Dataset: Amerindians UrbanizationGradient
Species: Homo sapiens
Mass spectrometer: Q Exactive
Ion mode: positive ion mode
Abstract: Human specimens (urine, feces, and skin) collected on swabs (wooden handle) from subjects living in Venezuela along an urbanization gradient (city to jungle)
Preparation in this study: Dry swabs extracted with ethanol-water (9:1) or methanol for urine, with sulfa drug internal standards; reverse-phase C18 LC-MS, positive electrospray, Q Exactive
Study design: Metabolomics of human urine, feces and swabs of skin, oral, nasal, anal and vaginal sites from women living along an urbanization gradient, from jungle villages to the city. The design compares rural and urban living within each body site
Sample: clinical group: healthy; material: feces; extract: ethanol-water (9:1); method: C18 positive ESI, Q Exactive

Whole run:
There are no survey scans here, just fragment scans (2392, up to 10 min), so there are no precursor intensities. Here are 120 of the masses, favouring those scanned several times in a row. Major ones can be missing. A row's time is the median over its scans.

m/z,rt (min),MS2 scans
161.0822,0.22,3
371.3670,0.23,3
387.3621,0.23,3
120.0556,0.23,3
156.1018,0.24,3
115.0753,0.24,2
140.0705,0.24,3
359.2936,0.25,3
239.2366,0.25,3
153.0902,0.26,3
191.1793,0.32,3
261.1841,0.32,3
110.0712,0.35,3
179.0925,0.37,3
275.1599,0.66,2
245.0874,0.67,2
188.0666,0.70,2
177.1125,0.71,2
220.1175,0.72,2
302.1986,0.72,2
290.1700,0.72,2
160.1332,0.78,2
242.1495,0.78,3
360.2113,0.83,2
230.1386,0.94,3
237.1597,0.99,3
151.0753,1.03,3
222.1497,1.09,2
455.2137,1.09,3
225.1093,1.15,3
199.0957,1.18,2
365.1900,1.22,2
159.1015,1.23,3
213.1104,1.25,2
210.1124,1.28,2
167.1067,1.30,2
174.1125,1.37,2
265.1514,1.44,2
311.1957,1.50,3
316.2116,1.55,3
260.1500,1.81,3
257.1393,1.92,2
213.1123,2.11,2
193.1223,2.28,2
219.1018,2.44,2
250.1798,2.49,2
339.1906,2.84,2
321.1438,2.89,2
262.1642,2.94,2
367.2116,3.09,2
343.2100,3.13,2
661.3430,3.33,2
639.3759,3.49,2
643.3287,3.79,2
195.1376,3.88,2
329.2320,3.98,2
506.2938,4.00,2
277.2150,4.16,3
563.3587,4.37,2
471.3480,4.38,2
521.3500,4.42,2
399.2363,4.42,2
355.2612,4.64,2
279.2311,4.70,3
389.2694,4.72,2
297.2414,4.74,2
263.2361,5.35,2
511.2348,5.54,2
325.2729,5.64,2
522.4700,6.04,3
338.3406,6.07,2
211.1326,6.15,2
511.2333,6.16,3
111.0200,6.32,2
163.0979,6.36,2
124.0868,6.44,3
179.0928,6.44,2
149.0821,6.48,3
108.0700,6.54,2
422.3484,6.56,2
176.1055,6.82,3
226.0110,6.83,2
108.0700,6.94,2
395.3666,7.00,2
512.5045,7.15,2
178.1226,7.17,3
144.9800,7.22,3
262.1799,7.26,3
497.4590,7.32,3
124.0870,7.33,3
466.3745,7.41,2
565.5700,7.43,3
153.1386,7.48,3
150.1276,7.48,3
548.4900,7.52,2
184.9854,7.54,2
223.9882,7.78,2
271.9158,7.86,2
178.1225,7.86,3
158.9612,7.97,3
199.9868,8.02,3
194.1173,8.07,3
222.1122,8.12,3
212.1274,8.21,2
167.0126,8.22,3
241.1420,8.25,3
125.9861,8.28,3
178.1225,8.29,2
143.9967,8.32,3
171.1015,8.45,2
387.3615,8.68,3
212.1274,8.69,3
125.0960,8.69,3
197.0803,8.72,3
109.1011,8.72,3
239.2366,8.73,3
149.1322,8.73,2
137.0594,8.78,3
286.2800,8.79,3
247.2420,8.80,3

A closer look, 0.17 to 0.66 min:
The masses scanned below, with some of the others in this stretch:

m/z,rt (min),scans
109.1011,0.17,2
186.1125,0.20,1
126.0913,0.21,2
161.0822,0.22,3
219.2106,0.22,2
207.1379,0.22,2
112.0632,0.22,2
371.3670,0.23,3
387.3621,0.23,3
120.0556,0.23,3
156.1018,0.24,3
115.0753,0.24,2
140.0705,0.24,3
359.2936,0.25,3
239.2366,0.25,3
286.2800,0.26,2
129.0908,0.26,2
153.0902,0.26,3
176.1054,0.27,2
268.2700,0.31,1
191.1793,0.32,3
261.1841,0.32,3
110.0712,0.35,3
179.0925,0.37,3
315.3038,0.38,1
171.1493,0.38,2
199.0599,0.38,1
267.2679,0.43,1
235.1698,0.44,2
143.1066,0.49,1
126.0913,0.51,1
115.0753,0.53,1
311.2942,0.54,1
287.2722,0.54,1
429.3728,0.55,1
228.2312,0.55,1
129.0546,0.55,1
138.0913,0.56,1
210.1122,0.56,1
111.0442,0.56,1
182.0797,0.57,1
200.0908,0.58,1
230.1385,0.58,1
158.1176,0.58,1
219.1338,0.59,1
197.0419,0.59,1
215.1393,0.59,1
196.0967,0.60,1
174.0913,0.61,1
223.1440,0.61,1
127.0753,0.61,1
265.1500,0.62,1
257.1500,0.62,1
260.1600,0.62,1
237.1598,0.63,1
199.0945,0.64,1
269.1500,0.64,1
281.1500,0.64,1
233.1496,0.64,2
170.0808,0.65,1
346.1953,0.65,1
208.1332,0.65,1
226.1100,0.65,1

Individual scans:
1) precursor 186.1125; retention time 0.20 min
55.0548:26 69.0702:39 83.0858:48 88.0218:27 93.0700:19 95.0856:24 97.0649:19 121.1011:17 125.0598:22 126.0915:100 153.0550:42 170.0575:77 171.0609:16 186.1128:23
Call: Best ion formula, uncertain: C9H16NO3+. Confidence 0.78.
Peaks: 55.0548 C4H7+ (loss of C5H9NO3); 69.0702 C5H9+ (loss of C4H7NO3); 83.0858 C6H11+ (loss of C3H5NO3); 93.0700 C7H9+ (loss of C2H7NO3); 95.0856 C7H11+ (loss of C2H5NO3); 97.0649 C6H9O+ (loss of C3H7NO2); 125.0598 C7H9O2+ (loss of C2H7NO); 126.0915 C7H12NO+ (loss of C2H4O2); 186.1128 C9H16NO3+ (precursor)

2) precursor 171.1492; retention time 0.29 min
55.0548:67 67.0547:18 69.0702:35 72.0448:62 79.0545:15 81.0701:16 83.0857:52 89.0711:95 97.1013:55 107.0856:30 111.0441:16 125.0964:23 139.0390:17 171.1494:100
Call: [M+H]+ of C9H18N2O, probably 3-Cyclohexyl-1,1-dimethylurea, CN(C)C(=O)NC1CCCCC1. Confidence 0.79.
Peaks: 55.0548 C4H7+ (loss of C5H12N2O); 67.0547 C5H7+ (loss of C4H12N2O); 69.0702 C5H9+ (loss of C4H10N2O); 72.0448 C3H6NO+ (loss of C6H13N); 79.0545 C6H7+; 81.0701 C6H9+ (loss of C3H10N2O); 83.0857 C6H11+ from *C1CCCCC1; 89.0711 C3H9N2O+ (loss of C6H10); 97.1013 C7H13+ (loss of C2H6N2O); 107.0856 C8H11+; 171.1494 C9H19N2O+ (precursor)
Candidates for C9H18N2O [M+H]+, with the chance of each: 3-Cyclohexyl-1,1-dimethylurea, CN(C)C(=O)NC1CCCCC1 0.79; not listed 0.21

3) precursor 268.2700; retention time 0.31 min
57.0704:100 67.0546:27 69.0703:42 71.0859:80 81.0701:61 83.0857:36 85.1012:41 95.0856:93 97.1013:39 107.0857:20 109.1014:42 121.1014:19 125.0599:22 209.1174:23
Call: By mass alone: 67.0546 C5H7+, 57.0704 C4H9+. No confident formula. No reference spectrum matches.

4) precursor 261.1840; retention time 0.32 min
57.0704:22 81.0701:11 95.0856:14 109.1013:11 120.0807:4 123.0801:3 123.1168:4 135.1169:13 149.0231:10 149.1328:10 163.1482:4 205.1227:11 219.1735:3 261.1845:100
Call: Losses from the precursor: C2H2O to 219.1735, C4H8 to 205.1227. Tentative formulas, best first: C17H25O2+, score 0.59. Under C17H25O2+: assigned ions: 219.1735 C15H23O+, 205.1227 C13H17O2+, 163.1482 C12H19+, 149.1328 C11H17+, 135.1169 C10H15+, 123.1168 C9H15+, 123.0801 C8H11O+, 109.1013 C8H13+, 95.0856 C7H11+, 81.0701 C6H9+, 57.0704 C4H9+. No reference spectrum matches.

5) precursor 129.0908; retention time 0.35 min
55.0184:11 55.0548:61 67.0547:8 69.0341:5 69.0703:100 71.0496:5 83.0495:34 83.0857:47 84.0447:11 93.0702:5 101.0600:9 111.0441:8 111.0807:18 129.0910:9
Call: Ion C7H13O2+, likely [M+H]+ of C7H12O2; structure open. Confidence 0.89.
Peaks: 55.0184 C3H3O+ (loss of C4H10O); 55.0548 C4H7+ (loss of C3H6O2); 67.0547 C5H7+ (loss of C2H6O2); 69.0341 C4H5O+ (loss of C3H8O); 69.0703 C5H9+ (loss of C2H4O2); 71.0496 C4H7O+ (loss of C3H6O); 83.0495 C5H7O+ (loss of C2H6O); 83.0857 C6H11+ (loss of CH2O2); 93.0702 C7H9+ (loss of 2 H2O); 101.0600 C5H9O2+ (loss of C2H4); 111.0807 C7H11O+ (loss of H2O); 129.0910 C7H13O2+ (precursor)

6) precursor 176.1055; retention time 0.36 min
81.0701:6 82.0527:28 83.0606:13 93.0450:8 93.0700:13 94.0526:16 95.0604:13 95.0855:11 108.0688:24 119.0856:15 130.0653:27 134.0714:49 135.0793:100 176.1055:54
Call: By mass alone: 130.0653 C9H8N+, 119.0856 C9H11+, 95.0855 C7H11+, 93.0700 C7H9+, 81.0701 C6H9+. Commonly read as 130.0653 (indole methylene), though other structures fit. No confident formula. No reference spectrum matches.

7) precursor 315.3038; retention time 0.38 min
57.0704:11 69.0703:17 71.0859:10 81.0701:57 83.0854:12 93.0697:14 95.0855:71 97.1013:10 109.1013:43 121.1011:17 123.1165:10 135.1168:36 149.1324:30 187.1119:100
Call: By mass alone: 149.1324 C11H17+, 135.1168 C10H15+, 123.1165 C9H15+, 109.1013 C8H13+, 97.1013 C7H13+, 95.0855 C7H11+, 93.0697 C7H9+, 83.0854 C6H11+, 81.0701 C6H9+, 71.0859 C5H11+, 69.0703 C5H9+, 57.0704 C4H9+. No confident formula. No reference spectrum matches.

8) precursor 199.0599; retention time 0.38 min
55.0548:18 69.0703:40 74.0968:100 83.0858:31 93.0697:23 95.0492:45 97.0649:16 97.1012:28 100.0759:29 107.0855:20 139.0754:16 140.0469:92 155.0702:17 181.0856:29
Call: Ion C9H11O5+, likely [M+H]+ of C9H10O5; structure open. Confidence 0.99. Class: Benzene and substituted derivatives.
Peaks: 55.0548 C4H7+ (loss of C5H4O5); 69.0703 C5H9+ (loss of C4H2O5); 83.0858 C6H11+ (loss of C3O5); 93.0697 C7H9+ (loss of C2H2O5); 95.0492 C6H7O+ (loss of C3H4O4); 97.0649 C6H9O+ (loss of C3H2O4); 140.0469 C7H8O3+•; 155.0702 C8H11O3+ (loss of CO2)
Candidates for C9H10O5 [M+H]+, with the chance of each: Syringic acid, COc1cc(C(=O)O)cc(OC)c1O 0.23; 3-Hydroxy-4,5-dimethoxybenzoic acid, COc1cc(C(=O)O)cc(O)c1OC 0.16; not listed 0.61

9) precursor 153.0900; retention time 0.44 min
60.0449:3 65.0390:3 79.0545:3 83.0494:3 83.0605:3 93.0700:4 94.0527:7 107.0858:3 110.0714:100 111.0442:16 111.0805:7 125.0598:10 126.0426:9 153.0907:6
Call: Ion C9H13O2+, likely [M+H]+ of C9H12O2; structure open.

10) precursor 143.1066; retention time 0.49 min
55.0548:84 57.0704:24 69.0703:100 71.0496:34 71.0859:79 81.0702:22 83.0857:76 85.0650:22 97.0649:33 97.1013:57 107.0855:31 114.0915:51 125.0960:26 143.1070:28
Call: Ion C8H15O2+, likely [M+H]+ of C8H14O2; structure open. Confidence 0.80.
Peaks: 55.0548 C4H7+ (loss of C4H8O2); 57.0704 C4H9+ (loss of C4H6O2); 69.0703 C5H9+ (loss of C3H6O2); 71.0496 C4H7O+ (loss of C4H8O); 71.0859 C5H11+ (loss of C3H4O2); 81.0702 C6H9+ (loss of C2H6O2); 83.0857 C6H11+ (loss of C2H4O2); 85.0650 C5H9O+ (loss of C3H6O); 97.0649 C6H9O+ (loss of C2H6O); 97.1013 C7H13+ (loss of CH2O2); 107.0855 C8H11+ (loss of 2 H2O); 143.1070 C8H15O2+ (precursor)
Candidates for C8H14O2 [M+H]+, with the chance of each: CCCC1CCCC(=O)O1 0.10; not listed 0.90

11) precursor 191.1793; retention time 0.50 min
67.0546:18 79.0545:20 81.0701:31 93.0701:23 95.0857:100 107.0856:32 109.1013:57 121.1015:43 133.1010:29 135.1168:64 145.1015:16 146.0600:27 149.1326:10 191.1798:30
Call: Ion formula C14H23+; adduct and structure open. Confidence 1.00.
Peaks: 67.0546 C5H7+ (loss of C9H16); 79.0545 C6H7+ (loss of C8H16); 81.0701 C6H9+ (loss of C8H14); 93.0701 C7H9+ (loss of C7H14); 95.0857 C7H11+ (loss of C7H12); 107.0856 C8H11+ (loss of C6H12); 109.1013 C8H13+ (loss of C6H10); 133.1010 C10H13+ (loss of C4H10); 135.1168 C10H15+ (loss of C4H8); 149.1326 C11H17+ (loss of C3H6); 191.1798 C14H23+ (precursor)

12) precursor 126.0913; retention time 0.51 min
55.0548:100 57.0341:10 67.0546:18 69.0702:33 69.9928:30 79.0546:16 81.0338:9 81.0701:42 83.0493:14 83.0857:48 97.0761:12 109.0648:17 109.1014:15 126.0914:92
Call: Ion formula C7H12NO+; adduct and structure open. Confidence 1.00.
Peaks: 55.0548 C4H7+ (loss of C3H5NO); 57.0341 C3H5O+ (loss of C4H7N); 67.0546 C5H7+ (loss of C2H5NO); 69.0702 C5H9+ (loss of C2H3NO); 79.0546 C6H7+ (loss of CH5NO); 81.0338 C5H5O+ (loss of C2H7N); 81.0701 C6H9+ (loss of CH3NO); 83.0493 C5H7O+ (loss of C2H5N); 83.0857 C6H11+ (loss of HNCO); 109.0648 C7H9O+ (loss of NH3); 126.0914 C7H12NO+ (precursor)

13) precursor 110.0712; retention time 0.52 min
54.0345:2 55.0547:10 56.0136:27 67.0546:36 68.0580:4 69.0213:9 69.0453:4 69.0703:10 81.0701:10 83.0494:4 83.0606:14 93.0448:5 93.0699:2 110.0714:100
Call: Ion C5H8N3+, likely [M+H]+ of C5H7N3; structure open.

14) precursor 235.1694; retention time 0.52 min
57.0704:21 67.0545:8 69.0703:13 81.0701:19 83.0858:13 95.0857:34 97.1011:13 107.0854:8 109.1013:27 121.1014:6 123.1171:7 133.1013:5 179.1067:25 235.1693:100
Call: Ion C15H23O2+, likely [M+H]+ of C15H22O2; structure open. Confidence 0.87.
Peaks: 57.0704 C4H9+ (loss of C11H14O2); 67.0545 C5H7+ (loss of C10H16O2); 69.0703 C5H9+ (loss of C10H14O2); 81.0701 C6H9+ (loss of C9H14O2); 83.0858 C6H11+ (loss of C9H12O2); 95.0857 C7H11+ (loss of C8H12O2); 97.1011 C7H13+ (loss of C8H10O2); 107.0854 C8H11+ (loss of C7H12O2); 109.1013 C8H13+ (loss of C7H10O2); 123.1171 C9H15+ (loss of C6H8O2); 133.1013 C10H13+ (loss of C5H10O2); 179.1067 C11H15O2+ (loss of C4H8); 235.1693 C15H23O2+ (precursor)

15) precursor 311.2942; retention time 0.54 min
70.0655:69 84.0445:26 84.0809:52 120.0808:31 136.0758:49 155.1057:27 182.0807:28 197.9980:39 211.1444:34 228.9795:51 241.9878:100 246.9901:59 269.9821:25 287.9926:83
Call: By mass alone: 84.0809 C5H10N+, 84.0445 C4H6NO+, 70.0655 C4H8N+. Commonly read as 84.0809 (lysine or pipecolate immonium), 84.0445 (glutamate or glutamine fragment), 70.0655 (proline immonium), though other structures fit. No confident formula. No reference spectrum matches.

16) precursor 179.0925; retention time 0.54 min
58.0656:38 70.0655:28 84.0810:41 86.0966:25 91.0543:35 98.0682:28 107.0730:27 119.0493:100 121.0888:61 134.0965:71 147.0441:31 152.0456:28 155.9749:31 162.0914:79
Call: Best ion formula, uncertain: C8H11N4O+.

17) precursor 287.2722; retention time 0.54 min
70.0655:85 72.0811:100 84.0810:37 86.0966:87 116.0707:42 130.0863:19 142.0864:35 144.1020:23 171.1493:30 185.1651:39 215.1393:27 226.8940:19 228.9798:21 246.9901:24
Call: By mass alone: 86.0966 C5H12N+, 84.0810 C5H10N+, 72.0811 C4H10N+, 70.0655 C4H8N+. Commonly read as 86.0966 (leucine or isoleucine immonium), 84.0810 (lysine or pipecolate immonium), 70.0655 (proline immonium), though other structures fit. No confident formula. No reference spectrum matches.

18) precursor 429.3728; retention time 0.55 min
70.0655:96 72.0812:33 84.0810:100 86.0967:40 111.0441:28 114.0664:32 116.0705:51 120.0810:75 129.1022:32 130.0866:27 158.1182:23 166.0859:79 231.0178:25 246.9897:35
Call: By mass alone: 158.1182 C8H16NO2+, 120.0810 C8H10N+, 116.0705 C5H10NO2+, 86.0967 C5H12N+, 84.0810 C5H10N+, 72.0812 C4H10N+, 70.0655 C4H8N+. Commonly read as 120.0810 (phenylalanine immonium), 86.0967 (leucine or isoleucine immonium), 84.0810 (lysine or pipecolate immonium), though other structures fit. No confident formula. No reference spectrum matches.

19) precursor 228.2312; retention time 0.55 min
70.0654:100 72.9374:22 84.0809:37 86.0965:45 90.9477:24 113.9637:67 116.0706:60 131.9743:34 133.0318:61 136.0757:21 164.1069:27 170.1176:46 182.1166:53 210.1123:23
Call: Best ion formula, uncertain: C14H30NO+. Much of the strong signal is not assigned to this ion.

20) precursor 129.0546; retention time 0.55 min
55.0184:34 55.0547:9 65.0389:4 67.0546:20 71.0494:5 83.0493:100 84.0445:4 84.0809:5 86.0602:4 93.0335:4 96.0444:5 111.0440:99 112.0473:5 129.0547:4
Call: Ion formula C6H9O3+; adduct and structure open. Confidence 1.00.
Peaks: 55.0184 C3H3O+ (loss of C3H6O2); 55.0547 C4H7+ (loss of C2H2O3); 67.0546 C5H7+ (loss of CH2O3); 71.0494 C4H7O+ (loss of C2H2O2); 83.0493 C5H7O+ (loss of CH2O2); 111.0440 C6H7O2+ (loss of H2O); 129.0547 C6H9O3+ (precursor)

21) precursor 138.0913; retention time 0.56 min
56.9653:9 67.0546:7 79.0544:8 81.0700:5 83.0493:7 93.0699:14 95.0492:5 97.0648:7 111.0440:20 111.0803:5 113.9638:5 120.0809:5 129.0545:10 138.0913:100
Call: Ion formula C8H12NO+; adduct and structure open. Confidence 0.99.
Peaks: 67.0546 C5H7+ (loss of C3H5NO); 79.0544 C6H7+ (loss of C2H5NO); 81.0700 C6H9+ (loss of C2H3NO); 83.0493 C5H7O+ (loss of C3H5N); 93.0699 C7H9+ (loss of CH3NO); 95.0492 C6H7O+ (loss of C2H5N); 97.0648 C6H9O+ (loss of C2H3N); 111.0803 C7H11O+ (loss of HCN); 120.0809 C8H10N+ (loss of H2O); 138.0913 C8H12NO+ (precursor)

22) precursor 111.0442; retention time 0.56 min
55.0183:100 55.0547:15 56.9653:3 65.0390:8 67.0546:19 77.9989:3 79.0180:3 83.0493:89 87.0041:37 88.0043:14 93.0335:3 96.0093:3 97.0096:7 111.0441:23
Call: Ion formula C6H7O2+; adduct and structure open. Confidence 1.00.
Peaks: 55.0183 C3H3O+ (loss of C3H4O); 55.0547 C4H7+ (loss of C2O2); 65.0390 C5H5+ (loss of CH2O2); 67.0546 C5H7+ (loss of CO2); 83.0493 C5H7O+ (loss of CO); 111.0441 C6H7O2+ (precursor)

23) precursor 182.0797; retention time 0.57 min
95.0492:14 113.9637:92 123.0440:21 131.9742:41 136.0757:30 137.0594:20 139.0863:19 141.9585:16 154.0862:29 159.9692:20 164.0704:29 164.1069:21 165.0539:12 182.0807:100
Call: Best ion formula, uncertain: C9H12NO3+. A better scan would help confirm this.

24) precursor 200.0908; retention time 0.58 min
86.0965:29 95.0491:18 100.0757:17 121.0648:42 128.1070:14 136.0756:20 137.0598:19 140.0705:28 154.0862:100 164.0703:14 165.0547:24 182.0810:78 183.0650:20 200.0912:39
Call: Ion formula C9H14NO4+; adduct and structure open. A better scan would help confirm this. Confidence 0.90.
Peaks: 86.0965 C5H12N+ (loss of C4H2O4); 95.0491 C6H7O+ (loss of C3H7NO3); 100.0757 C5H10NO+ (loss of C4H4O3); 121.0648 C8H9O+ (loss of CH5NO3); 128.1070 C7H14NO+ (loss of C2O3); 136.0756 C8H10NO+ (loss of CH2O2 + H2O); 137.0598 C8H9O2+ (loss of CH5NO2); 140.0705 C7H10NO2+ (loss of C2H4O2); 154.0862 C8H12NO2+ (loss of CH2O2); 164.0703 C9H10NO2+ (loss of 2 H2O); 165.0547 C9H9O3+ (loss of H2O + NH3); 182.0810 C9H12NO3+ (loss of H2O); 183.0650 C9H11O4+ (loss of NH3); 200.0912 C9H14NO4+ (precursor)

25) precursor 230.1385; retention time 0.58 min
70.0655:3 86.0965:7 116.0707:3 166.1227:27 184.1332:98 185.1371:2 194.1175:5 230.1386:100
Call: Ion C11H20NO4+, likely [M+H]+ of C11H19NO4; structure open. Confidence 0.96. Class: Carboxylic acids and derivatives.
Peaks: 86.0965 C5H12N+ (loss of C6H8O4); 166.1227 C10H16NO+ (loss of CH2O2 + H2O); 184.1332 C10H18NO2+ (loss of CH2O2); 194.1175 C11H16NO2+ (loss of 2 H2O); 230.1386 C11H20NO4+ (precursor)

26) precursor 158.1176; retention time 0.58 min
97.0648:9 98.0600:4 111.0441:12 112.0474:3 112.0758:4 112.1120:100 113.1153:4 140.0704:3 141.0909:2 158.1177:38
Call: Ion formula C8H16NO2+; adduct and structure open. Confidence 1.00. Class: Carboxylic acids and derivatives.
Peaks: 97.0648 C6H9O+ (loss of C2H7NO); 112.0758 C6H10NO+ (loss of C2H6O); 112.1120 C7H14N+ (loss of CH2O2); 158.1177 C8H16NO2+ (precursor)

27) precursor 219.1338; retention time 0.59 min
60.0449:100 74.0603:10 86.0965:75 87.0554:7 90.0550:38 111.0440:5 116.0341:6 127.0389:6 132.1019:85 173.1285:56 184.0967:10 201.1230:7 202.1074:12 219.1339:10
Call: Tentative: Serylleucine (C9H18N2O4, [M+H]+), CC(C)CC(NC(=O)C(N)CO)C(=O)O, or a close isomer. Could also be Ser-Ile (CCC(C)C(NC(=O)C(N)CO)C(=O)O). Belongs to Organic acids and derivatives / Carboxylic acids and derivatives.
Peaks: 60.0449 C2H6NO+ (loss of C7H13NO3); 86.0965 C5H12N+ (loss of C4H7NO4); 87.0554 C3H7N2O+ (loss of C6H12O3); 90.0550 C3H8NO2+ (loss of C6H11NO2); 132.1019 C6H14NO2+ (loss of C3H5NO2); 173.1285 C8H17N2O2+ (loss of CH2O2); 184.0967 C9H14NO3+ (loss of H2O + NH3); 201.1230 C9H17N2O3+ (loss of H2O); 202.1074 C9H16NO4+ (loss of NH3); 219.1339 C9H19N2O4+ (precursor)

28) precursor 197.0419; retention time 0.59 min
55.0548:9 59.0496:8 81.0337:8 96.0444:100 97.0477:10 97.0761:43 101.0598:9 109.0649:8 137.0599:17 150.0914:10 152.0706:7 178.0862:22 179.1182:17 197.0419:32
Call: Ion formula C7H10NaO5+; adduct and structure open. This ion alone may not settle the call.

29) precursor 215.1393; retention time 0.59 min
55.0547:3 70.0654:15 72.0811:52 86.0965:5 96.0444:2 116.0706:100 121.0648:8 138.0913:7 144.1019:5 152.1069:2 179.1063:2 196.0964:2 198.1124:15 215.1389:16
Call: Ion formula C10H19N2O3+; adduct and structure open. Confidence 1.00. Class: Carboxylic acids and derivatives. May be an in-source fragment.
Peaks: 70.0654 C4H8N+ (loss of C6H11NO3); 72.0811 C4H10N+ (loss of C6H9NO3); 86.0965 C5H12N+ (loss of C5H7NO3); 116.0706 C5H10NO2+ (loss of C5H9NO); 121.0648 C8H9O+; 138.0913 C8H12NO+ (loss of C2H7NO2); 144.1019 C7H14NO2+ (loss of C3H5NO); 198.1124 C10H16NO3+ (loss of NH3); 215.1389 C10H19N2O3+ (precursor)

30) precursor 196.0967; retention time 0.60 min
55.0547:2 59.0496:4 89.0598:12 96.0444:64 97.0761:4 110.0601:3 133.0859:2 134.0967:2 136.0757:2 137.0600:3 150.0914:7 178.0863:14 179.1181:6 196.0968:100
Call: Ion formula C10H14NO3+; adduct and structure open. Confidence 1.00.
Peaks: 59.0496 C3H7O+ (loss of C7H7NO2); 89.0598 C4H9O2+ (loss of C6H5NO); 96.0444 C5H6NO+ (loss of C5H8O2); 110.0601 C6H8NO+ (loss of C4H6O2); 137.0600 C8H9O2+ (loss of C2H5NO); 150.0914 C9H12NO+ (loss of CH2O2); 178.0863 C10H12NO2+ (loss of H2O); 196.0968 C10H14NO3+ (precursor)

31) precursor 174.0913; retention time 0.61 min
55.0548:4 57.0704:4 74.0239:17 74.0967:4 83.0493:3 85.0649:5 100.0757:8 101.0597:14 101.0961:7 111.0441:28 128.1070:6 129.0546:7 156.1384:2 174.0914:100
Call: Best ion formula, uncertain: C11H12NO+. This spectrum alone may not be enough to confirm it.

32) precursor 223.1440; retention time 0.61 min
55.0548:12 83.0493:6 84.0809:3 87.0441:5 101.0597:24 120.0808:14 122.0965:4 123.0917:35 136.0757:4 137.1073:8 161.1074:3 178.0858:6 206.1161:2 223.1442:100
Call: Best ion formula, uncertain: C12H19N2O2+. Confidence 0.70.
Peaks: 55.0548 C4H7+ (loss of C8H12N2O2); 83.0493 C5H7O+ (loss of C7H12N2O); 84.0809 C5H10N+ (loss of C7H9NO2); 87.0441 C4H7O2+ (loss of C8H12N2); 101.0597 C5H9O2+ (loss of C7H10N2); 120.0808 C8H10N+ (loss of C4H9NO2); 122.0965 C8H12N+ (loss of C4H7NO2); 123.0917 C7H11N2+ (loss of C5H8O2); 136.0757 C8H10NO+ (loss of C4H9NO); 137.1073 C8H13N2+ (loss of C4H6O2); 161.1074 C10H13N2+ (loss of C2H6O2); 178.0858 C10H12NO2+ (loss of C2H7N); 206.1161 C12H16NO2+ (loss of NH3); 223.1442 C12H19N2O2+ (precursor)

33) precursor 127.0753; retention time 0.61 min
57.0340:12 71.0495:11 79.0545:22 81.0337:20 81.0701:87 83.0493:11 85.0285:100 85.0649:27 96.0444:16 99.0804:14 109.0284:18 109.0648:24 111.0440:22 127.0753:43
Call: Ion formula C7H11O2+; adduct and structure open. Confidence 1.00.
Peaks: 57.0340 C3H5O+ (loss of C4H6O); 71.0495 C4H7O+ (loss of C3H4O); 79.0545 C6H7+ (loss of CH4O2); 81.0337 C5H5O+ (loss of C2H6O); 81.0701 C6H9+ (loss of CH2O2); 83.0493 C5H7O+ (loss of C2H4O); 85.0285 C4H5O2+ (loss of C3H6); 85.0649 C5H9O+ (loss of C2H2O); 99.0804 C6H11O+ (loss of CO); 109.0648 C7H9O+ (loss of H2O); 111.0440 C6H7O2+ (loss of CH4); 127.0753 C7H11O2+ (precursor)

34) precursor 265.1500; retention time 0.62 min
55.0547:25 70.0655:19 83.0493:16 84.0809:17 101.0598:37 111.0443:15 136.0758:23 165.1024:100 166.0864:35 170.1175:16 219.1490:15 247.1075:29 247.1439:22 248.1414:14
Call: By mass alone: 84.0809 C5H10N+, 70.0655 C4H8N+, 55.0547 C4H7+. Commonly read as 84.0809 (lysine or pipecolate immonium), 70.0655 (proline immonium), though other structures fit. No confident formula. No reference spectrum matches.

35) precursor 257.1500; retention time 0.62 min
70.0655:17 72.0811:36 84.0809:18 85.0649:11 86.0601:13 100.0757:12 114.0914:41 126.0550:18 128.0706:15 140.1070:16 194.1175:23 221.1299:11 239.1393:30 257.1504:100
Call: Ion C12H21N2O4+, likely [M+H]+ of C12H20N2O4; structure open. Confidence 0.80.
Peaks: 70.0655 C4H8N+ (loss of C8H13NO4); 72.0811 C4H10N+ (loss of C8H11NO4); 84.0809 C5H10N+ (loss of C7H11NO4); 85.0649 C5H9O+ (loss of C7H12N2O3); 86.0601 C4H8NO+ (loss of C8H13NO3); 100.0757 C5H10NO+ (loss of C7H11NO3); 114.0914 C6H12NO+ (loss of C6H9NO3); 126.0550 C6H8NO2+ (loss of C6H13NO2); 128.0706 C6H10NO2+ (loss of C6H11NO2); 140.1070 C8H14NO+ (loss of C4H7NO3); 194.1175 C11H16NO2+ (loss of CH5NO2); 221.1299 C12H17N2O2+ (loss of 2 H2O); 239.1393 C12H19N2O3+ (loss of H2O); 257.1504 C12H21N2O4+ (precursor)

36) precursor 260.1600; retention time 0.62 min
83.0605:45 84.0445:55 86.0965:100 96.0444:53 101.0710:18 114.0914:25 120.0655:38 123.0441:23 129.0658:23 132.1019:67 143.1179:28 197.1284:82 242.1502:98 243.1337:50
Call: Ion C11H22N3O4+, likely [M+H]+ of C11H21N3O4; structure open. Confidence 0.94. Class: Carboxylic acids and derivatives.
Peaks: 83.0605 C4H7N2+ (loss of C7H15NO4); 84.0445 C4H6NO+ (loss of C7H16N2O3); 86.0965 C5H12N+ (loss of C6H10N2O4); 96.0444 C5H6NO+ (loss of C6H16N2O3); 101.0710 C4H9N2O+ (loss of C7H13NO3); 114.0914 C6H12NO+ (loss of C5H10N2O3); 120.0655 C4H10NO3+ (loss of C7H12N2O); 123.0441 C7H7O2+; 129.0658 C5H9N2O2+ (loss of C6H13NO2); 132.1019 C6H14NO2+ (loss of C5H8N2O2); 143.1179 C7H15N2O+ (loss of C4H7NO3); 197.1284 C10H17N2O2+ (loss of CH5NO2); 242.1502 C11H20N3O3+ (loss of H2O); 243.1337 C11H19N2O4+ (loss of NH3)
Candidates for C11H21N3O4 [M+H]+, with the chance of each: Gln-Ile, CCC(C)C(NC(=O)C(N)CCC(N)=O)C(=O)O 0.10; Gln-Leu, CC(C)CC(NC(=O)C(N)CCC(N)=O)C(=O)O 0.06; not listed 0.84

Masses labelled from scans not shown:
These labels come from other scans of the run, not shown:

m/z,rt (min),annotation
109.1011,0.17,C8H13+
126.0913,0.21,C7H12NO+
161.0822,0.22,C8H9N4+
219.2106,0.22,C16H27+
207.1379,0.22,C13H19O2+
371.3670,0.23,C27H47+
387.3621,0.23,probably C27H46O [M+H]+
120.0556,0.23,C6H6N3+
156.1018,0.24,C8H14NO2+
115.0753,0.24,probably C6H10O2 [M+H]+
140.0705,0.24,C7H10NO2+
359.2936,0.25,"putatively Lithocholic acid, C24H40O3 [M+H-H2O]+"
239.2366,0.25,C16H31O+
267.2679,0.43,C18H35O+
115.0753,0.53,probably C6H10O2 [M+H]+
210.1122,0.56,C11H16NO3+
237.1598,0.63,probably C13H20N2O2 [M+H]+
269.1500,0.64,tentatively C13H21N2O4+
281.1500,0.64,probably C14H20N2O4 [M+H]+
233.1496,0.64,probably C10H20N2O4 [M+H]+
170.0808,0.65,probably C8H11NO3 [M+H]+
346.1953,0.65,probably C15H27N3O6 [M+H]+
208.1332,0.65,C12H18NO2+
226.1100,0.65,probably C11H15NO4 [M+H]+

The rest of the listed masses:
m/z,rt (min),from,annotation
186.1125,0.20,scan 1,tentatively C9H16NO3+
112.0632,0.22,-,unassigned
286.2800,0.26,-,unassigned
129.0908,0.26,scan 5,probably C7H12O2 [M+H]+
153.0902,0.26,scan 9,probably C9H12O2 [M+H]+
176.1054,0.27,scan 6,unassigned
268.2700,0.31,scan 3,unassigned
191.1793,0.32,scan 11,C14H23+
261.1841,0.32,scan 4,unassigned
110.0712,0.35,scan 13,probably C5H7N3 [M+H]+
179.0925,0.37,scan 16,tentatively C8H11N4O+
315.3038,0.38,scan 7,unassigned
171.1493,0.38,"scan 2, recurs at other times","likely 3-Cyclohexyl-1,1-dimethylurea, C9H18N2O [M+H]+ (perhaps background, or a peak's tail)"
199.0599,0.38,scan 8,probably C9H10O5 [M+H]+
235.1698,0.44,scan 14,probably C15H22O2 [M+H]+
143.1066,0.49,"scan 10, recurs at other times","probably C8H14O2 [M+H]+ (perhaps background, or a peak's tail)"
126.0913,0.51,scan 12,C7H12NO+
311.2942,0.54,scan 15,unassigned
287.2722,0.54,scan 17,unassigned
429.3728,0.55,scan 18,unassigned
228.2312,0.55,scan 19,tentatively C14H30NO+ (the spectrum may be mixed)
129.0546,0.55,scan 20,C6H9O3+
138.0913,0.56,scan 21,C8H12NO+
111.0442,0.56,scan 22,C6H7O2+
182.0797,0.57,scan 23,tentatively C9H12NO3+
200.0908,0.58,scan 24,probably C9H14NO4+
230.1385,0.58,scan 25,probably C11H19NO4 [M+H]+
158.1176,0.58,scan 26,C8H16NO2+
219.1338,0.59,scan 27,"tentatively Serylleucine or an isomer, C9H18N2O4 [M+H]+"
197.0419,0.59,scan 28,probably C7H10NaO5+
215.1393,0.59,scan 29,C10H19N2O3+
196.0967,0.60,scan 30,C10H14NO3+
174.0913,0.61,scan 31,tentatively C11H12NO+
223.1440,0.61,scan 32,tentatively C12H19N2O2+
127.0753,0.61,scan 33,C7H11O2+
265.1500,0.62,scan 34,unassigned
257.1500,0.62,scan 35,probably C12H20N2O4 [M+H]+
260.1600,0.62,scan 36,probably C11H21N3O4 [M+H]+
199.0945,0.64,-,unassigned